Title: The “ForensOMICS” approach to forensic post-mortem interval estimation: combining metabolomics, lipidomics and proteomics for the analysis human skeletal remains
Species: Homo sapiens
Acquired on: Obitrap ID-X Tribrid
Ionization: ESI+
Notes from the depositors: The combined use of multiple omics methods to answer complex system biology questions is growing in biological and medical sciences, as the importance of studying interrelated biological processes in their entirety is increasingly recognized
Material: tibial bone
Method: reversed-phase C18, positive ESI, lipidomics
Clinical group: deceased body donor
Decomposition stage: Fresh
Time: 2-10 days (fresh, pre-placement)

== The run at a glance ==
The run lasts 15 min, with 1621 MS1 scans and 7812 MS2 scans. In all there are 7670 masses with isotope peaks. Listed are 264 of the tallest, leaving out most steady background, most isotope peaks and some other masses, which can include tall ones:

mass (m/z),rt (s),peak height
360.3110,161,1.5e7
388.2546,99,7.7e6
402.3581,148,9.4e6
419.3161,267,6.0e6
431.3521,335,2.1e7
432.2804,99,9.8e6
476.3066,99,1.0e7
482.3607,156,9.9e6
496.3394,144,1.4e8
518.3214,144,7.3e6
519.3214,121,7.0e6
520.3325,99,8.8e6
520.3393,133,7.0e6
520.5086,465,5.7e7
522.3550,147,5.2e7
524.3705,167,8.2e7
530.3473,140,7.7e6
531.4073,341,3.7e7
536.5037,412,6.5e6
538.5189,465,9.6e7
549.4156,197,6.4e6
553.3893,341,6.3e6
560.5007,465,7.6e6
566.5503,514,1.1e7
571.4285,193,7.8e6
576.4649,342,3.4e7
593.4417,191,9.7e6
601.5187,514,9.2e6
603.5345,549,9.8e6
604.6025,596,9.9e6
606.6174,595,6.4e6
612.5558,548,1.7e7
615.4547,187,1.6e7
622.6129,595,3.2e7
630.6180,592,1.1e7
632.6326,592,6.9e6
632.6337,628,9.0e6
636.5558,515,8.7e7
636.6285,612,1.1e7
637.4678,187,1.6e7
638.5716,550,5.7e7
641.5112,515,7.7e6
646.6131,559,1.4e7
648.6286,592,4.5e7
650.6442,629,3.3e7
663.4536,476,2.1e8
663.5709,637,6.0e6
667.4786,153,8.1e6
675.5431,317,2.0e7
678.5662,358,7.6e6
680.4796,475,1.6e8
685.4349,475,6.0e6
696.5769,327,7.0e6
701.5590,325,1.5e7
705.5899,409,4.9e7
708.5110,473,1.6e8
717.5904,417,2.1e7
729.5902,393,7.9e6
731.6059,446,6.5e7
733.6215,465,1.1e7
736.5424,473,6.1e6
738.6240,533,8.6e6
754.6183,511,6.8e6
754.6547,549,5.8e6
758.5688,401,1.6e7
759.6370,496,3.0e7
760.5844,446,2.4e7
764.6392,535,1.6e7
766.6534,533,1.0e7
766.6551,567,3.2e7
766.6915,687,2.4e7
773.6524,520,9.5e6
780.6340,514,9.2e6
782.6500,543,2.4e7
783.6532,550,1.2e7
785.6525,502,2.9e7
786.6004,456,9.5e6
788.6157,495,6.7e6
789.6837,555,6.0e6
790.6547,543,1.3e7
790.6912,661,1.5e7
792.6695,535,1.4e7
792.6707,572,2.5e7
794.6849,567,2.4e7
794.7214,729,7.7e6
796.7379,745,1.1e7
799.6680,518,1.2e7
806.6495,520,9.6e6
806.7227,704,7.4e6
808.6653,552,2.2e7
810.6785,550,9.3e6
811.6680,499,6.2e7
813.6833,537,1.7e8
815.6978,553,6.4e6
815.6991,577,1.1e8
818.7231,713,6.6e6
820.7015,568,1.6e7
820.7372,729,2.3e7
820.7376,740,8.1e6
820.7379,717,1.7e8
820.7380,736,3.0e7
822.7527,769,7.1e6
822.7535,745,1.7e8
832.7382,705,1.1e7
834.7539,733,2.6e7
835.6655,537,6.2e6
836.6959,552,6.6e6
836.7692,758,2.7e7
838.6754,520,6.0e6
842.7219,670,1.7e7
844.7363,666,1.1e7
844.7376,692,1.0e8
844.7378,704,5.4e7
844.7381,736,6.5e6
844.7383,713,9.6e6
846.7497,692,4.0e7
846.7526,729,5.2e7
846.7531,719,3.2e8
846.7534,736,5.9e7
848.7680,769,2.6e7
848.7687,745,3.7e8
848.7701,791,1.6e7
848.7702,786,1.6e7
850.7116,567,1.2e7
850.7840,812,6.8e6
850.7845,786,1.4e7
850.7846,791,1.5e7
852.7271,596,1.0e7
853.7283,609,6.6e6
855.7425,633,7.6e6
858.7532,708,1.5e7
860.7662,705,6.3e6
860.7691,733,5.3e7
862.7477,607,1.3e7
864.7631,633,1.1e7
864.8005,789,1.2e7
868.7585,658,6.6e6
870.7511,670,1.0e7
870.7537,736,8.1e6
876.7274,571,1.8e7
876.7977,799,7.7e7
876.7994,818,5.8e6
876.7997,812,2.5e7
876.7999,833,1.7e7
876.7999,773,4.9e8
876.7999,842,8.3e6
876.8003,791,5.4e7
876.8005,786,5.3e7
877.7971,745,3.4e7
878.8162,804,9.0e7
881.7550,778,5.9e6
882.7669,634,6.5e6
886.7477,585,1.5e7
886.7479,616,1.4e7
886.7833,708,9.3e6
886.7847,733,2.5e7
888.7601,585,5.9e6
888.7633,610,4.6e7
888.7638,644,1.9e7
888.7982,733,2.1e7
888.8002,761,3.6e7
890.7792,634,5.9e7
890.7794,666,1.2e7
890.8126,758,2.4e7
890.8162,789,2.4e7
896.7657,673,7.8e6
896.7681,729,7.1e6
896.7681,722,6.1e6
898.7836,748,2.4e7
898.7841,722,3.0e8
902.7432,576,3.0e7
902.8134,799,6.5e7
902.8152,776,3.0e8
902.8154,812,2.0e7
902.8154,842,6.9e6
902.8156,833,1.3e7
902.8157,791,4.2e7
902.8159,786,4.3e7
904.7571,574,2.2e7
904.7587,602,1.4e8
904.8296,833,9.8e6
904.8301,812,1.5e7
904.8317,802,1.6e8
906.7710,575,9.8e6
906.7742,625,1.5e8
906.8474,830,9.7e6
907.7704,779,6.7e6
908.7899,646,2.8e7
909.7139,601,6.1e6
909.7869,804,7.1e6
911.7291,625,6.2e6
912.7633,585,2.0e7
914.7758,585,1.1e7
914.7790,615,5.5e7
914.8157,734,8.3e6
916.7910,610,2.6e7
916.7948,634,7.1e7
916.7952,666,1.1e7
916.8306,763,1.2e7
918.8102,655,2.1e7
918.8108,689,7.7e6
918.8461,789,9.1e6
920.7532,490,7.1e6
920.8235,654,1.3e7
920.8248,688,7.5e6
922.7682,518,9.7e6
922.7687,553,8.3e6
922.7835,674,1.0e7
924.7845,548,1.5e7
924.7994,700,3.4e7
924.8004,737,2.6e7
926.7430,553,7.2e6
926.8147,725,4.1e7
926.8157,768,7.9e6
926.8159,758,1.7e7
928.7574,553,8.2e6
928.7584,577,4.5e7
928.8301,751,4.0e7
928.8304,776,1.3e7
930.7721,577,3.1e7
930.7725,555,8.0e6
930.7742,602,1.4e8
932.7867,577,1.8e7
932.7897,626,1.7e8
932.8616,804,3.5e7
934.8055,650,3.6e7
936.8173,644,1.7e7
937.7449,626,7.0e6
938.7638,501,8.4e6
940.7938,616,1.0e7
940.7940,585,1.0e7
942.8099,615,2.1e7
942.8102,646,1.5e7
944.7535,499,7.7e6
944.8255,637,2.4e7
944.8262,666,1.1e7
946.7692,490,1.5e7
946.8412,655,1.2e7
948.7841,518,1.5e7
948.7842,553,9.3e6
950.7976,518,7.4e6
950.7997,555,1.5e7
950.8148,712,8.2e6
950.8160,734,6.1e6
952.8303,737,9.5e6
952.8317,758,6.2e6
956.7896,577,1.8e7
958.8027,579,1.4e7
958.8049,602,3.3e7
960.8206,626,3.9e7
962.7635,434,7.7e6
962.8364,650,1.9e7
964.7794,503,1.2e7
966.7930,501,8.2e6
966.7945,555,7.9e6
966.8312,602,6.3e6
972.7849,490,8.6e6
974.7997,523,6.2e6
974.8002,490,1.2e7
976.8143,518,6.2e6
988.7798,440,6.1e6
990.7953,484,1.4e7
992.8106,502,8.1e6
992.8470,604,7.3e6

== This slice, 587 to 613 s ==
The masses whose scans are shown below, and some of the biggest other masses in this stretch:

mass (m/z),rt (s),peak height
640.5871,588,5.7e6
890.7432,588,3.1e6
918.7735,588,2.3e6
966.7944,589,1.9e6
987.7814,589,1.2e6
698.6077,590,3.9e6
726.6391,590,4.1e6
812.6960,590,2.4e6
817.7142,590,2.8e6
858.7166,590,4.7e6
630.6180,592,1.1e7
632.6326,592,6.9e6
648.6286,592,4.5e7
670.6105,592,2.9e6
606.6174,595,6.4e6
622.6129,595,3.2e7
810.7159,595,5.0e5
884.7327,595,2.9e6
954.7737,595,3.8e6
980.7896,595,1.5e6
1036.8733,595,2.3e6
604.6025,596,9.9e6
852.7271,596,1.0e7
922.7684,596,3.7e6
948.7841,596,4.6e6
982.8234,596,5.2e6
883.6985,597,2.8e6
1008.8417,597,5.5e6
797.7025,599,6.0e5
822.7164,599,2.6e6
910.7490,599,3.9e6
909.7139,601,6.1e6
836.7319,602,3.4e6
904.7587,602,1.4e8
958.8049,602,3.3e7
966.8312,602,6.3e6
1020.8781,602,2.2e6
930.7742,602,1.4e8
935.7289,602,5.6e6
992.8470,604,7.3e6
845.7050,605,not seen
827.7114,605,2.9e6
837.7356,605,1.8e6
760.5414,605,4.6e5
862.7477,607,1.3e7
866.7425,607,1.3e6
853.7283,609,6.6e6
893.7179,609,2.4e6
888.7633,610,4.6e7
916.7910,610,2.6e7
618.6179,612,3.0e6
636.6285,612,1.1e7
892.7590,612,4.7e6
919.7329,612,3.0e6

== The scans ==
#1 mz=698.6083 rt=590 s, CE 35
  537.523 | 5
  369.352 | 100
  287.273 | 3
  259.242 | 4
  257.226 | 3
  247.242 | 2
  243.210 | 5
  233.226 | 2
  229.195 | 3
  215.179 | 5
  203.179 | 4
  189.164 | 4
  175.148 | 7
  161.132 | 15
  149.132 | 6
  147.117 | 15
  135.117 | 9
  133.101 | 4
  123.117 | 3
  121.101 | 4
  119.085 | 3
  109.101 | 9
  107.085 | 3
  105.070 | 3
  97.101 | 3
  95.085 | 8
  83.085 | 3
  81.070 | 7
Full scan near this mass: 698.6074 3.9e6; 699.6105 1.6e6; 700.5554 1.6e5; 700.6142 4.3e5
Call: Ion C45H80NO4+, likely [M+NH4]+ of C45H76O4; structure open. Estimated probability 0.81.
Peaks:
81.070 C6H9+
95.085 C7H11+
109.101 C8H13+
121.101 C9H13+
133.101 C10H13+
135.117 C10H15+
147.117 C11H15+
149.132 C11H17+
161.132 C12H17+
175.148 C13H19+
189.164 C14H21+
203.179 C15H23+
215.179 C16H23+
243.210 C18H27+
259.242 C19H31+
369.352 C27H45+
537.523 C35H69O3+

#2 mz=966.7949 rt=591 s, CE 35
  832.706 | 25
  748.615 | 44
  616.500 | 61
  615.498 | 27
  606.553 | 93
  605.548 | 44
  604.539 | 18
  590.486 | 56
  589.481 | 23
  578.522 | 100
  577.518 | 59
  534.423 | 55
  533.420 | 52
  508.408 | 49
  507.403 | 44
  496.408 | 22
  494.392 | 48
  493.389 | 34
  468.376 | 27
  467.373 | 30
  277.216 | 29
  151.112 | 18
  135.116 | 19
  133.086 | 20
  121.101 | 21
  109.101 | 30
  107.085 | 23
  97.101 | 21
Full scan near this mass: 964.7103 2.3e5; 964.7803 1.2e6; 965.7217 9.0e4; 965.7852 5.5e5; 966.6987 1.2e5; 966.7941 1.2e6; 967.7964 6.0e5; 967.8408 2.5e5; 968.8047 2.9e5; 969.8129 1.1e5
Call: Small ions: 151.112 C10H15O+, 135.116 C10H15+, 133.086 C6H13O3+, 121.101 C9H13+, 109.101 C8H13+, 107.085 C8H11+, 97.101 C7H13+. Commonly read as 133.086 (polyethylene glycol unit), though other structures fit. No formula scored well. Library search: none.

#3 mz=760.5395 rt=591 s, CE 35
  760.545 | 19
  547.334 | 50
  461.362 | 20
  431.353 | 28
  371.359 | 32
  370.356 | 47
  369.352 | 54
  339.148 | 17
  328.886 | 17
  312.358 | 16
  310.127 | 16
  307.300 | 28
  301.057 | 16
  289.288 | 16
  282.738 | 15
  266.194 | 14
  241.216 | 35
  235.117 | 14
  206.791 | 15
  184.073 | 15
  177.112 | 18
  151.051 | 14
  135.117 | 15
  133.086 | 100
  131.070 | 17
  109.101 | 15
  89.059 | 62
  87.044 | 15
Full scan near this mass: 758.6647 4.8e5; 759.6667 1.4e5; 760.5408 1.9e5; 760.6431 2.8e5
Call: Small ions: 135.117 C10H15+, 133.086 C6H13O3+, 131.070 C6H11O3+, 109.101 C8H13+, 89.059 C4H9O2+, 87.044 C4H7O2+. Commonly read as 133.086 (polyethylene glycol unit), 89.059 (polyethylene glycol unit), though other structures fit. No formula scored well. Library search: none. The spectrum may be mixed.

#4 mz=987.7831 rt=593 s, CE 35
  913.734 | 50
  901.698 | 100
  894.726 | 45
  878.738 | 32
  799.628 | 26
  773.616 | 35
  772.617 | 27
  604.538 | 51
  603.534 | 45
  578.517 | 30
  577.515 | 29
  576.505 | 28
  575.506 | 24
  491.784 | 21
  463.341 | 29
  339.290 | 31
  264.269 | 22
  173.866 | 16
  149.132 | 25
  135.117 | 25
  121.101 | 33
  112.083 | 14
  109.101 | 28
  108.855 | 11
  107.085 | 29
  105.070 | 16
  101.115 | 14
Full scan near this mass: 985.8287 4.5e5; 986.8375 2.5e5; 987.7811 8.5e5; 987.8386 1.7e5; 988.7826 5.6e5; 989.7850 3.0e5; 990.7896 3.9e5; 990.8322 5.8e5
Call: Small ions: 149.132 C11H17+, 135.117 C10H15+, 121.101 C9H13+, 109.101 C8H13+, 107.085 C8H11+, 105.070 C8H9+. No formula scored well. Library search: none.

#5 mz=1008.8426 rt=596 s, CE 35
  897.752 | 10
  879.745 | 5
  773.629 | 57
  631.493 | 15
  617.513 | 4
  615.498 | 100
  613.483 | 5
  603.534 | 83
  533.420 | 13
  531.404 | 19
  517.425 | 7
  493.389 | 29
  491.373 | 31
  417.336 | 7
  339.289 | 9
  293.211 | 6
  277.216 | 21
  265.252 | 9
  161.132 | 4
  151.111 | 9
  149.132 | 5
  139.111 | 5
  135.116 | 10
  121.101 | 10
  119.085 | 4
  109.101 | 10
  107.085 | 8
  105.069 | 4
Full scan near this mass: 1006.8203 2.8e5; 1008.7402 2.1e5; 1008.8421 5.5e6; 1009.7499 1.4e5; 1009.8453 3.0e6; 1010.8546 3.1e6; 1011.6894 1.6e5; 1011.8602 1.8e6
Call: Small ions: 151.111 C10H15O+, 135.116 C10H15+, 121.101 C9H13+, 109.101 C8H13+, 107.085 C8H11+. No formula scored well. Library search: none.

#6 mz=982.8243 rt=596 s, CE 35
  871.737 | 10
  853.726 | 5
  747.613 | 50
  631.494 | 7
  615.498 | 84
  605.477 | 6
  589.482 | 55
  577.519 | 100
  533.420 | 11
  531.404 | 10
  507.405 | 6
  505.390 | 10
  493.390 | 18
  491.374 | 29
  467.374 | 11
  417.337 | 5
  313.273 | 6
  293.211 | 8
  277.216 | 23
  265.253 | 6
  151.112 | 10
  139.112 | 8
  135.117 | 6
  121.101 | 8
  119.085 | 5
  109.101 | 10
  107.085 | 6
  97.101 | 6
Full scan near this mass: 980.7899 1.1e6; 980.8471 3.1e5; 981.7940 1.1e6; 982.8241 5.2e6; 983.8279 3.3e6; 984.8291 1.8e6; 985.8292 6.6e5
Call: Small ions: 151.112 C10H15O+, 139.112 C9H15O+, 135.117 C10H15+, 121.101 C9H13+, 109.101 C8H13+, 107.085 C8H11+, 97.101 C7H13+. No formula scored well. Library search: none.

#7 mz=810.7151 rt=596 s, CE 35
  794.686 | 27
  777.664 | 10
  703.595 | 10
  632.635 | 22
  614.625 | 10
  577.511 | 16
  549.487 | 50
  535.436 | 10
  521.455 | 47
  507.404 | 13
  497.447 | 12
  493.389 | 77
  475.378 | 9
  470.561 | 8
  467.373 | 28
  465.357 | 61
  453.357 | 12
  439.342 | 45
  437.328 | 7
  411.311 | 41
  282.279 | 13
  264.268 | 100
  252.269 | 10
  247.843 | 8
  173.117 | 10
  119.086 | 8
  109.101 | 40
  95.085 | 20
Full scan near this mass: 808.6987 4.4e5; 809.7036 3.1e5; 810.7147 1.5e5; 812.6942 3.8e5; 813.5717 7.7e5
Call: Ion C49H96NO7+, likely [M+H]+ of C49H95NO7; structure open. A better scan would help confirm this. Estimated probability 0.72.
Candidates for C49H95NO7 [M+H]+, with the chance of each:
CCCCCCCCCCCCCC=CC(O)C(COC1CC(CO)C(O)C(O)C1O)NC(=O)CCCCCCCCCCCCCCCCCCCCCCC (in silico), p=0.05
CCCCCCCCCCCCCC=CC(O)C(COC1OC(CO)C(O)C(O)C1C)NC(=O)CCCCCCCCCCCCCCCCCCCCCCC (in silico), p=0.05
none of these, p=0.90
Peaks:
95.085 C7H11+
109.101 C8H13+
119.086 C9H11+
173.117 C9H17O3+
252.269 C17H34N+
264.268 C18H34N+
282.279 C18H36NO+
411.311 C24H43O5+
439.342 C26H47O5+
453.357 C27H49O5+
467.373 C28H51O5+
521.455 C33H61O4+
549.487 C35H65O4+
632.635 C42H82NO2+
794.686 C48H92NO7+ loss of CH4

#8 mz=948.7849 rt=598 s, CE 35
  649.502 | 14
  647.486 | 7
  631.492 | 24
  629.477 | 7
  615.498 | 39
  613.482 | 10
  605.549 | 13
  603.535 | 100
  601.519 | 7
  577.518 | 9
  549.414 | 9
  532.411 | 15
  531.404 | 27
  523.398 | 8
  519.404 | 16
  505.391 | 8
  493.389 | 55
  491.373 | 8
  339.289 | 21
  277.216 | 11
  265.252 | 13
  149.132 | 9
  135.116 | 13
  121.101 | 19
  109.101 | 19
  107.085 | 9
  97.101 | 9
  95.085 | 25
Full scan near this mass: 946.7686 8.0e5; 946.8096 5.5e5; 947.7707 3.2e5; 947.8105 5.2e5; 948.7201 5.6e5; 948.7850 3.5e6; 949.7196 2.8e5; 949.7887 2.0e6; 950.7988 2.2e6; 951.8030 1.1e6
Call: Tentative composition C57H106NO9+.
Peaks:
95.085 C7H11+
97.101 C7H13+
107.085 C8H11+
109.101 C8H13+
121.101 C9H13+
135.116 C10H15+
149.132 C11H17+
265.252 C18H33O+
277.216 C18H29O2+
339.289 C21H39O3+
491.373 C30H51O5+
493.389 C30H53O5+
519.404 C32H55O5+
523.398 C31H55O6+
531.404 C33H55O5+
532.411 C33H56O5+•
549.414 C33H57O6+
577.518 C37H69O4+
601.519 C39H69O4+
603.535 C39H71O4+
605.549 C39H73O4+
615.498 C39H67O5+
631.492 C39H67O6+
647.486 C39H67O7+
649.502 C39H69O7+

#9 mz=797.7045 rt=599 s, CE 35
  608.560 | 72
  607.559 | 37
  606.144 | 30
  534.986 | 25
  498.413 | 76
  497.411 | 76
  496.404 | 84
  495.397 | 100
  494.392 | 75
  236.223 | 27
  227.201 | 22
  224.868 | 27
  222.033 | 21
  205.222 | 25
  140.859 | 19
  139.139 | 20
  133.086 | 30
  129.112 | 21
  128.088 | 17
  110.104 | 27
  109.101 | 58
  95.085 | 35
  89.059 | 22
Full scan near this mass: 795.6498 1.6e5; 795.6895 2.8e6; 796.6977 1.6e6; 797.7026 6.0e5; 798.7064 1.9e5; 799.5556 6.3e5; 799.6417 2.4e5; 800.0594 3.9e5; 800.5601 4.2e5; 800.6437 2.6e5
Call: Small ions: 133.086 C6H13O3+, 109.101 C8H13+, 95.085 C7H11+, 89.059 C4H9O2+. Commonly read as 133.086 (polyethylene glycol unit), 89.059 (polyethylene glycol unit), though other structures fit. No formula scored well. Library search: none.

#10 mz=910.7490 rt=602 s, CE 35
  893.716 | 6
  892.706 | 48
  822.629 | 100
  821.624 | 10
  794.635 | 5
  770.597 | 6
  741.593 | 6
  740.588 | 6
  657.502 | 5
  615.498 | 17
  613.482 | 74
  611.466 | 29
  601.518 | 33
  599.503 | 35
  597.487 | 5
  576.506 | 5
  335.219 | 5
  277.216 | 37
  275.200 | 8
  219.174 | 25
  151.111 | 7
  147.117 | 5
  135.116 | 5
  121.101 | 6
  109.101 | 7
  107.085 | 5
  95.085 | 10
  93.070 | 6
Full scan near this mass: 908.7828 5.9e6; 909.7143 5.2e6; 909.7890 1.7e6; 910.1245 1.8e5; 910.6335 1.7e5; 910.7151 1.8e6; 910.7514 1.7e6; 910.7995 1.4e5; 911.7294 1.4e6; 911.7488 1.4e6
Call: Tentative composition C57H100NO7+. Estimated probability 0.88. Class: Glycerolipids. The spectrum may be mixed.
Peaks:
93.070 C7H9+
95.085 C7H11+
107.085 C8H11+
109.101 C8H13+
121.101 C9H13+
135.116 C10H15+
147.117 C11H15+
151.111 C10H15O+
219.174 C15H23O+
275.200 C18H27O2+
277.216 C18H29O2+
597.487 C39H65O4+
599.503 C39H67O4+
601.518 C39H69O4+
611.466 C39H63O5+
613.482 C39H65O5+
615.498 C39H67O5+

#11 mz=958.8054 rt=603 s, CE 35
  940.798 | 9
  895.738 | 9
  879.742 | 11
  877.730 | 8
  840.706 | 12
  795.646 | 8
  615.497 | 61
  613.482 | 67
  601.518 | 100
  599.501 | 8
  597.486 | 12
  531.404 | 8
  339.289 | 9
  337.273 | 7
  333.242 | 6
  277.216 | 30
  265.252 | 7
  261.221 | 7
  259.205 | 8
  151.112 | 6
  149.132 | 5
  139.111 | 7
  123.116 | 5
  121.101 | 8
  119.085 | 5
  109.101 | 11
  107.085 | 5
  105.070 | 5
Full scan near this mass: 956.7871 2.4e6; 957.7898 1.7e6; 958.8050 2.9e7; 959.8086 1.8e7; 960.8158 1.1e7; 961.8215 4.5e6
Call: Ion C59H108NO8+, likely [M+NH4]+ of C59H104O8; structure open. Estimated probability 0.86.
Peaks:
105.070 C8H9+
107.085 C8H11+
109.101 C8H13+
119.085 C9H11+
121.101 C9H13+
123.116 C9H15+
139.111 C9H15O+
149.132 C11H17+
151.112 C10H15O+
259.205 C18H27O+
261.221 C18H29O+
265.252 C18H33O+
277.216 C18H29O2+
333.242 C21H33O3+
337.273 C21H37O3+
339.289 C21H39O3+
531.404 C33H55O5+
597.486 C39H65O4+
599.501 C39H67O4+
601.518 C39H69O4+
613.482 C39H65O5+
615.497 C39H67O5+
840.706 C53H94NO6+
879.742 C57H99O6+
895.738 C57H99O7+

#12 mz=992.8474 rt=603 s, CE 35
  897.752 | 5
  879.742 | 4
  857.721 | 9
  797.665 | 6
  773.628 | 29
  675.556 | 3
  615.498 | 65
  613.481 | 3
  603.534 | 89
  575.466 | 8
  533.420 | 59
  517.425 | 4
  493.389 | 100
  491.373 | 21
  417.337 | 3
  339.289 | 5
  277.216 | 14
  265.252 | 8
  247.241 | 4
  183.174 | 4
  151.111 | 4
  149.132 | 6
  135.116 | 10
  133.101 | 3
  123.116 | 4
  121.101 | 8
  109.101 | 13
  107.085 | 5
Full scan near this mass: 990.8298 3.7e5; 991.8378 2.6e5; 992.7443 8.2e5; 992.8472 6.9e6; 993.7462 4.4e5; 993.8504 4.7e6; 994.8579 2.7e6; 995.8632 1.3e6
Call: Small ions: 149.132 C11H17+, 135.116 C10H15+, 121.101 C9H13+, 109.101 C8H13+, 107.085 C8H11+. No formula scored well. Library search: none.

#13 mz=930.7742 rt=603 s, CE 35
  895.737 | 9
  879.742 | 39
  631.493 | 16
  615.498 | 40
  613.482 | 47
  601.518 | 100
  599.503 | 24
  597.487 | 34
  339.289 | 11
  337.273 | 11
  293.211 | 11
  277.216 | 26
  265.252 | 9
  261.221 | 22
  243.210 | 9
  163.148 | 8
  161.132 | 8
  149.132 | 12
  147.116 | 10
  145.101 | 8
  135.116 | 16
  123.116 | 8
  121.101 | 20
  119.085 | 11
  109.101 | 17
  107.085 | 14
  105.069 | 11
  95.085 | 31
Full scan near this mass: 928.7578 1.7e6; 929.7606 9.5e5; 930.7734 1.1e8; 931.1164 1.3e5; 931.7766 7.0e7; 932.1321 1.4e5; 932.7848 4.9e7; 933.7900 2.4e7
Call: Tentative composition C57H104NO8+.
Peaks:
95.085 C7H11+
105.069 C8H9+
107.085 C8H11+
109.101 C8H13+
119.085 C9H11+
121.101 C9H13+
123.116 C9H15+
135.116 C10H15+
145.101 C11H13+
147.116 C11H15+
149.132 C11H17+
161.132 C12H17+
163.148 C12H19+
243.210 C18H27+
261.221 C18H29O+
265.252 C18H33O+
277.216 C18H29O2+
293.211 C18H29O3+
337.273 C21H37O3+
339.289 C21H39O3+
597.487 C39H65O4+
599.503 C39H67O4+
601.518 C39H69O4+
613.482 C39H65O5+
615.498 C39H67O5+
631.493 C39H67O6+
895.737 C57H99O7+ loss of H2O + NH3

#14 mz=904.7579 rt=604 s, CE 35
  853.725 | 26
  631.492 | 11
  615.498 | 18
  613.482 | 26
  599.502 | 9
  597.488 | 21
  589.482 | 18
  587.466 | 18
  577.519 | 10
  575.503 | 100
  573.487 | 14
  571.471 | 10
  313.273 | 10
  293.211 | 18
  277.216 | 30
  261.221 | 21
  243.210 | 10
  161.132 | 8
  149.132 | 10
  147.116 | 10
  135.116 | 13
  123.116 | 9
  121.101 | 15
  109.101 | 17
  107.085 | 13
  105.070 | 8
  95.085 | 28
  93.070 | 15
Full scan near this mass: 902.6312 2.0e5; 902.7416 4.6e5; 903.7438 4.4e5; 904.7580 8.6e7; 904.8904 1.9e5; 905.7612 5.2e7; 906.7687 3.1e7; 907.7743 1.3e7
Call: Tentative composition C55H102NO8+.
Peaks:
93.070 C7H9+
95.085 C7H11+
105.070 C8H9+
107.085 C8H11+
109.101 C8H13+
121.101 C9H13+
123.116 C9H15+
135.116 C10H15+
147.116 C11H15+
149.132 C11H17+
161.132 C12H17+
243.210 C18H27+
261.221 C18H29O+
277.216 C18H29O2+
293.211 C18H29O3+
313.273 C19H37O3+
571.471 C37H63O4+
573.487 C37H65O4+
575.503 C37H67O4+
577.519 C37H69O4+
587.466 C37H63O5+
589.482 C37H65O5+
599.502 C39H67O4+
615.498 C39H67O5+
631.492 C39H67O6+

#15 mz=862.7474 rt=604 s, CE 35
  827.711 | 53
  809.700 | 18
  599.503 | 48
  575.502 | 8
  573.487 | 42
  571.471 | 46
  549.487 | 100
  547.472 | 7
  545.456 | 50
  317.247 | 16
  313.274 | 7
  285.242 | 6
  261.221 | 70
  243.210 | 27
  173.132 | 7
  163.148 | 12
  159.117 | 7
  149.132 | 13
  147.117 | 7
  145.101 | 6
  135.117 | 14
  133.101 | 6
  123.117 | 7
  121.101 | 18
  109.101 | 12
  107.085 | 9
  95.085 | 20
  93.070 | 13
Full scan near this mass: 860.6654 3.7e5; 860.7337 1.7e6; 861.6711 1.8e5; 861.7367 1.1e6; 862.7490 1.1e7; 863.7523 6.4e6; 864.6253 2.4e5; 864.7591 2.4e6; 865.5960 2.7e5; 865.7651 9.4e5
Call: Ion C53H100NO7+, likely [M+NH4]+ of C53H96O7; structure open. Estimated probability 0.97. Class: Glycerolipids.
Peaks:
93.070 C7H9+
95.085 C7H11+
107.085 C8H11+
109.101 C8H13+
121.101 C9H13+
123.117 C9H15+
133.101 C10H13+
135.117 C10H15+
145.101 C11H13+
147.117 C11H15+
149.132 C11H17+
159.117 C12H15+
163.148 C12H19+
173.132 C13H17+
243.210 C18H27+
261.221 C18H29O+
285.242 C17H33O3+
313.274 C19H37O3+
317.247 C21H33O2+
545.456 C35H61O4+
547.472 C35H63O4+
549.487 C35H65O4+
573.487 C37H65O4+
575.502 C37H67O4+
809.700 C53H93O5+ loss of 2 H2O + NH3
827.711 C53H95O6+ loss of H2O + NH3

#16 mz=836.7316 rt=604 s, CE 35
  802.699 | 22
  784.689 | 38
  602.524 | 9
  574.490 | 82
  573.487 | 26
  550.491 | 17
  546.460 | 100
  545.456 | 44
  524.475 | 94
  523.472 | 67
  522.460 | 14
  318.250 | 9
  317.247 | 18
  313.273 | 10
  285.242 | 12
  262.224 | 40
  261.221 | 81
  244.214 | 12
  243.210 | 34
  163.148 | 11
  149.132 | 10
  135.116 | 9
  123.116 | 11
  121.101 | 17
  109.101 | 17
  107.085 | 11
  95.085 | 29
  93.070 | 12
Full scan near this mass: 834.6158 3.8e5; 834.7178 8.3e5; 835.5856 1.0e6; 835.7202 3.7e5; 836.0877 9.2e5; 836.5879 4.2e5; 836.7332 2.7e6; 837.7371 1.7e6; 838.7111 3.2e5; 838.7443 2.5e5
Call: The ion is C51H98NO7+.

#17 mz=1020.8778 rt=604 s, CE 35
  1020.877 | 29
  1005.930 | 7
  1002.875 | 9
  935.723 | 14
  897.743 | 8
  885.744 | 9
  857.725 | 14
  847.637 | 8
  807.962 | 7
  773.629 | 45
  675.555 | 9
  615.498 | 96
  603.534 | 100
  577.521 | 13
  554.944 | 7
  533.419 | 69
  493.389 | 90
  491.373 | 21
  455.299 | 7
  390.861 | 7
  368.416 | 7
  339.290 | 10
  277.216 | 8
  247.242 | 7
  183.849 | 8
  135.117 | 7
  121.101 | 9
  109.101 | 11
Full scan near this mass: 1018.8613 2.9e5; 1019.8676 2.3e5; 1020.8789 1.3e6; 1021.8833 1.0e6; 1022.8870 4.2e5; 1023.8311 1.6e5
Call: Small ions: 135.117 C10H15+, 121.101 C9H13+, 109.101 C8H13+. No formula scored well. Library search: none.

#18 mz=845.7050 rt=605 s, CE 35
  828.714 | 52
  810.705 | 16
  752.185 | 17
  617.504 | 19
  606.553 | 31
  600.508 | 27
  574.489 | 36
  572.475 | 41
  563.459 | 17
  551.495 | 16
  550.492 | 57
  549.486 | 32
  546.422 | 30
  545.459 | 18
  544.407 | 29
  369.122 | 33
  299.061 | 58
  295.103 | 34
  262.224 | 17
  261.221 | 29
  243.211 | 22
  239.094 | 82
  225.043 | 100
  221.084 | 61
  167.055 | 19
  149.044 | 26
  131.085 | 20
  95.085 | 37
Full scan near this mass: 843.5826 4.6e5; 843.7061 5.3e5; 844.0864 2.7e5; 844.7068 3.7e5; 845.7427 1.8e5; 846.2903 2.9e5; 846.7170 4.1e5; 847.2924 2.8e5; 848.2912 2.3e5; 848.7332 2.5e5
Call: Small ions: 149.044 C5H9O5+, 131.085 C10H11+, 95.085 C7H11+. No formula scored well. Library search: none.

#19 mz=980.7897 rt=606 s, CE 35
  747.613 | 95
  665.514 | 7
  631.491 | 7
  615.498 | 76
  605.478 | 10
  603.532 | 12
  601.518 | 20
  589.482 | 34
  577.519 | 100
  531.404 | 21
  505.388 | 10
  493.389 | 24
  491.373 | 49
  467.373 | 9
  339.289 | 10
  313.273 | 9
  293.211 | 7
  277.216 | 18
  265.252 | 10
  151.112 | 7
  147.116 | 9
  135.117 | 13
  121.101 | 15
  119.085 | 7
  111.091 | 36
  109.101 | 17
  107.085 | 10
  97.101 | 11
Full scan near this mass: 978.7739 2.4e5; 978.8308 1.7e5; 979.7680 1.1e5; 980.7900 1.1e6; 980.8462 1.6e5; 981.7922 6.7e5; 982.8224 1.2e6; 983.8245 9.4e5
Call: Tentative composition C59H107NNaO8+. This ion alone may not settle the call. Estimated probability 0.74.
Peaks:
97.101 C7H13+
107.085 C8H11+
109.101 C8H13+
119.085 C9H11+
121.101 C9H13+
135.117 C10H15+
147.116 C11H15+
151.112 C10H15O+
265.252 C18H33O+
277.216 C18H29O2+
293.211 C18H29O3+
313.273 C19H37O3+
339.289 C21H39O3+
467.373 C28H51O5+
491.373 C30H51O5+
493.389 C30H53O5+
505.388 C31H53O5+
577.519 C37H69O4+
589.482 C37H65O5+
601.518 C39H69O4+
605.478 C37H65O6+
615.498 C39H67O5+
747.613 C46H83O7+

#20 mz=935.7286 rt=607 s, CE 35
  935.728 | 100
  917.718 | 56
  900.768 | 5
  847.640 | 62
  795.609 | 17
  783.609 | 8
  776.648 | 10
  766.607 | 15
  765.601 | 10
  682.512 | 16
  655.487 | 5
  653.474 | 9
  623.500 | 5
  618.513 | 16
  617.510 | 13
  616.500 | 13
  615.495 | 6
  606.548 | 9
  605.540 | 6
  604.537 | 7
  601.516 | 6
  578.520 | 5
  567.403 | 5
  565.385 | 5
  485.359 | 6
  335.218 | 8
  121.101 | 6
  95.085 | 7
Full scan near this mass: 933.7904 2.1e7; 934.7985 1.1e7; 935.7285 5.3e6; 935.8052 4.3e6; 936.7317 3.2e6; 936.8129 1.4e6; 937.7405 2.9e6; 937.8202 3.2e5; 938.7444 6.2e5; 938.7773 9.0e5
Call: Tentative composition C57H100NaO8+.
Peaks:
95.085 C7H11+
121.101 C9H13+
335.218 C18H32NaO4+
485.359 C29H50NaO4+
565.385 C34H54NaO5+
567.403 C36H55O5+
617.510 C37H70NaO5+
655.487 C39H68NaO6+
682.512 C41H71NaO6+•
847.640 C52H88NaO7+ loss of C5H12O
917.718 C57H98NaO7+ loss of H2O
935.728 C57H100NaO8+ precursor

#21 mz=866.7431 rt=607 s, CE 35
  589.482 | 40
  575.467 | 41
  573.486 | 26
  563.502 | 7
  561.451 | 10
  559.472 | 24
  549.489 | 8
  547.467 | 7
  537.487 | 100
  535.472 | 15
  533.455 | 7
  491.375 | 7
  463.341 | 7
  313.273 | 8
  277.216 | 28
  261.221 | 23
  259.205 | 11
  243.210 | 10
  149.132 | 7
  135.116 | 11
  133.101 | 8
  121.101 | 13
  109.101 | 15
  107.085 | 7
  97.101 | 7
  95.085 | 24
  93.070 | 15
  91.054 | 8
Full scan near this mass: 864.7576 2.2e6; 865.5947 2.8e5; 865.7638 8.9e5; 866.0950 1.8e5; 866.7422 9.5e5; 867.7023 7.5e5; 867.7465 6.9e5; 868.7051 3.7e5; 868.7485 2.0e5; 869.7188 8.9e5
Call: Tentative composition C52H100NO8+.
Peaks:
91.054 C7H7+
93.070 C7H9+
95.085 C7H11+
97.101 C7H13+
107.085 C8H11+
109.101 C8H13+
121.101 C9H13+
133.101 C10H13+
135.116 C10H15+
149.132 C11H17+
243.210 C18H27+
259.205 C18H27O+
261.221 C18H29O+
277.216 C18H29O2+
313.273 C19H37O3+
463.341 C28H47O5+
533.455 C34H61O4+
535.472 C34H63O4+
537.487 C34H65O4+
563.502 C36H67O4+

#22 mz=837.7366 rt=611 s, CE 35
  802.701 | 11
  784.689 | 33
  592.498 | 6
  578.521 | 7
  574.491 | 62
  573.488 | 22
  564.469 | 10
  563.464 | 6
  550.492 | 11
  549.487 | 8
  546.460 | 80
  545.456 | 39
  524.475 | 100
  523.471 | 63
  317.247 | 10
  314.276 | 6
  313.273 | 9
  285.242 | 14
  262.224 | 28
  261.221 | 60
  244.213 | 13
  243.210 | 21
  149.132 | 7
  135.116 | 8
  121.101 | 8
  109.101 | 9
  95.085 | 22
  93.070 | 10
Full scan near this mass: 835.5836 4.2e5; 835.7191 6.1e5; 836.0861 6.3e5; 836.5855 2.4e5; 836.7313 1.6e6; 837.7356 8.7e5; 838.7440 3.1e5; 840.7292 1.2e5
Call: The ion is C51H98NO7+. What was isolated is the M+1 isotope of that ion.

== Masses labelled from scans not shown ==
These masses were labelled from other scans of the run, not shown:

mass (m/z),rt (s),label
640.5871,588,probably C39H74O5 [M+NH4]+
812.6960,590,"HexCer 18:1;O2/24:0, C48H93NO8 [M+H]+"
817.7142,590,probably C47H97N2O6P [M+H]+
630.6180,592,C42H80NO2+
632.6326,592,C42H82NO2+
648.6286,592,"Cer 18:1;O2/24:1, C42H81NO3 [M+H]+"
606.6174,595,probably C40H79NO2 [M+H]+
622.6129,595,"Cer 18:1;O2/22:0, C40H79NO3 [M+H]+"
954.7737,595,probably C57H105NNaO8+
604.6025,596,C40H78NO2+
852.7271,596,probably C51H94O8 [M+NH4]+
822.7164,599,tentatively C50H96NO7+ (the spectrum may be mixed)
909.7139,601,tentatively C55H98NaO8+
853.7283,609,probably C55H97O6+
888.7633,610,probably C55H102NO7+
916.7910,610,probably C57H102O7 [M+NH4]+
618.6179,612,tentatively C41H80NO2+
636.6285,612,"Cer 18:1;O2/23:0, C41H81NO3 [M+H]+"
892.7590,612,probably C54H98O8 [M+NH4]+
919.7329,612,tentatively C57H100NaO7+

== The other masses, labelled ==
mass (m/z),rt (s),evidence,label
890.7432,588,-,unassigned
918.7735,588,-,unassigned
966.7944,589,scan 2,unassigned
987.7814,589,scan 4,unassigned
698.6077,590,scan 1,probably C45H76O4 [M+NH4]+
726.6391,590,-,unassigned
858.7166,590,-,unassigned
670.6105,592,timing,probably [M+Na]+ of the molecule that gives 648.6286 (Cer 18:1;O2/24:1)
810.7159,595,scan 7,probably C49H95NO7 [M+H]+
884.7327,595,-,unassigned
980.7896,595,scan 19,tentatively C59H107NNaO8+
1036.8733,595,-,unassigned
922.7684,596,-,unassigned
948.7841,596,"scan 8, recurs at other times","tentatively C57H106NO9+ (perhaps background, or a peak's tail)"
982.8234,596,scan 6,unassigned
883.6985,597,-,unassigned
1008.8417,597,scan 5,unassigned
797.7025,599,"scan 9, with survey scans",probably an isotope peak of 794.6859
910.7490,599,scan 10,tentatively C57H100NO7+ (the spectrum may be mixed)
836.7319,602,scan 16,probably C51H98NO7+
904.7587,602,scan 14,tentatively C55H102NO8+
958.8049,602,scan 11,probably C59H104O8 [M+NH4]+
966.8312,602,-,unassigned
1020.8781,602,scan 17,unassigned
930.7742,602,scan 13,tentatively C57H104NO8+
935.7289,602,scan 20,tentatively C57H100NaO8+
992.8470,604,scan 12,unassigned
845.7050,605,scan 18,unassigned
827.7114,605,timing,probably [M+H-H2O]+ of the molecule that gives 862.7477 (C53H96O7)
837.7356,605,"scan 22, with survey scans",probably an isotope peak of 836.7319
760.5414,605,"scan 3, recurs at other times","unassigned (perhaps background, or a peak's tail)"
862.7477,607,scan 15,probably C53H96O7 [M+NH4]+
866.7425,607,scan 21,tentatively C52H100NO8+
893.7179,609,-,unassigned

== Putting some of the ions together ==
- At 592 s, 2 masses probably come from one molecule, Cer 18:1;O2/24:1 (C42H81NO3): 648.6286 [M+H]+ and 670.6105 [M+Na]+.
- At 607 s, 2 masses probably come from one molecule, C53H96O7: 862.7477 [M+NH4]+ and 827.7114 [M+H-H2O]+.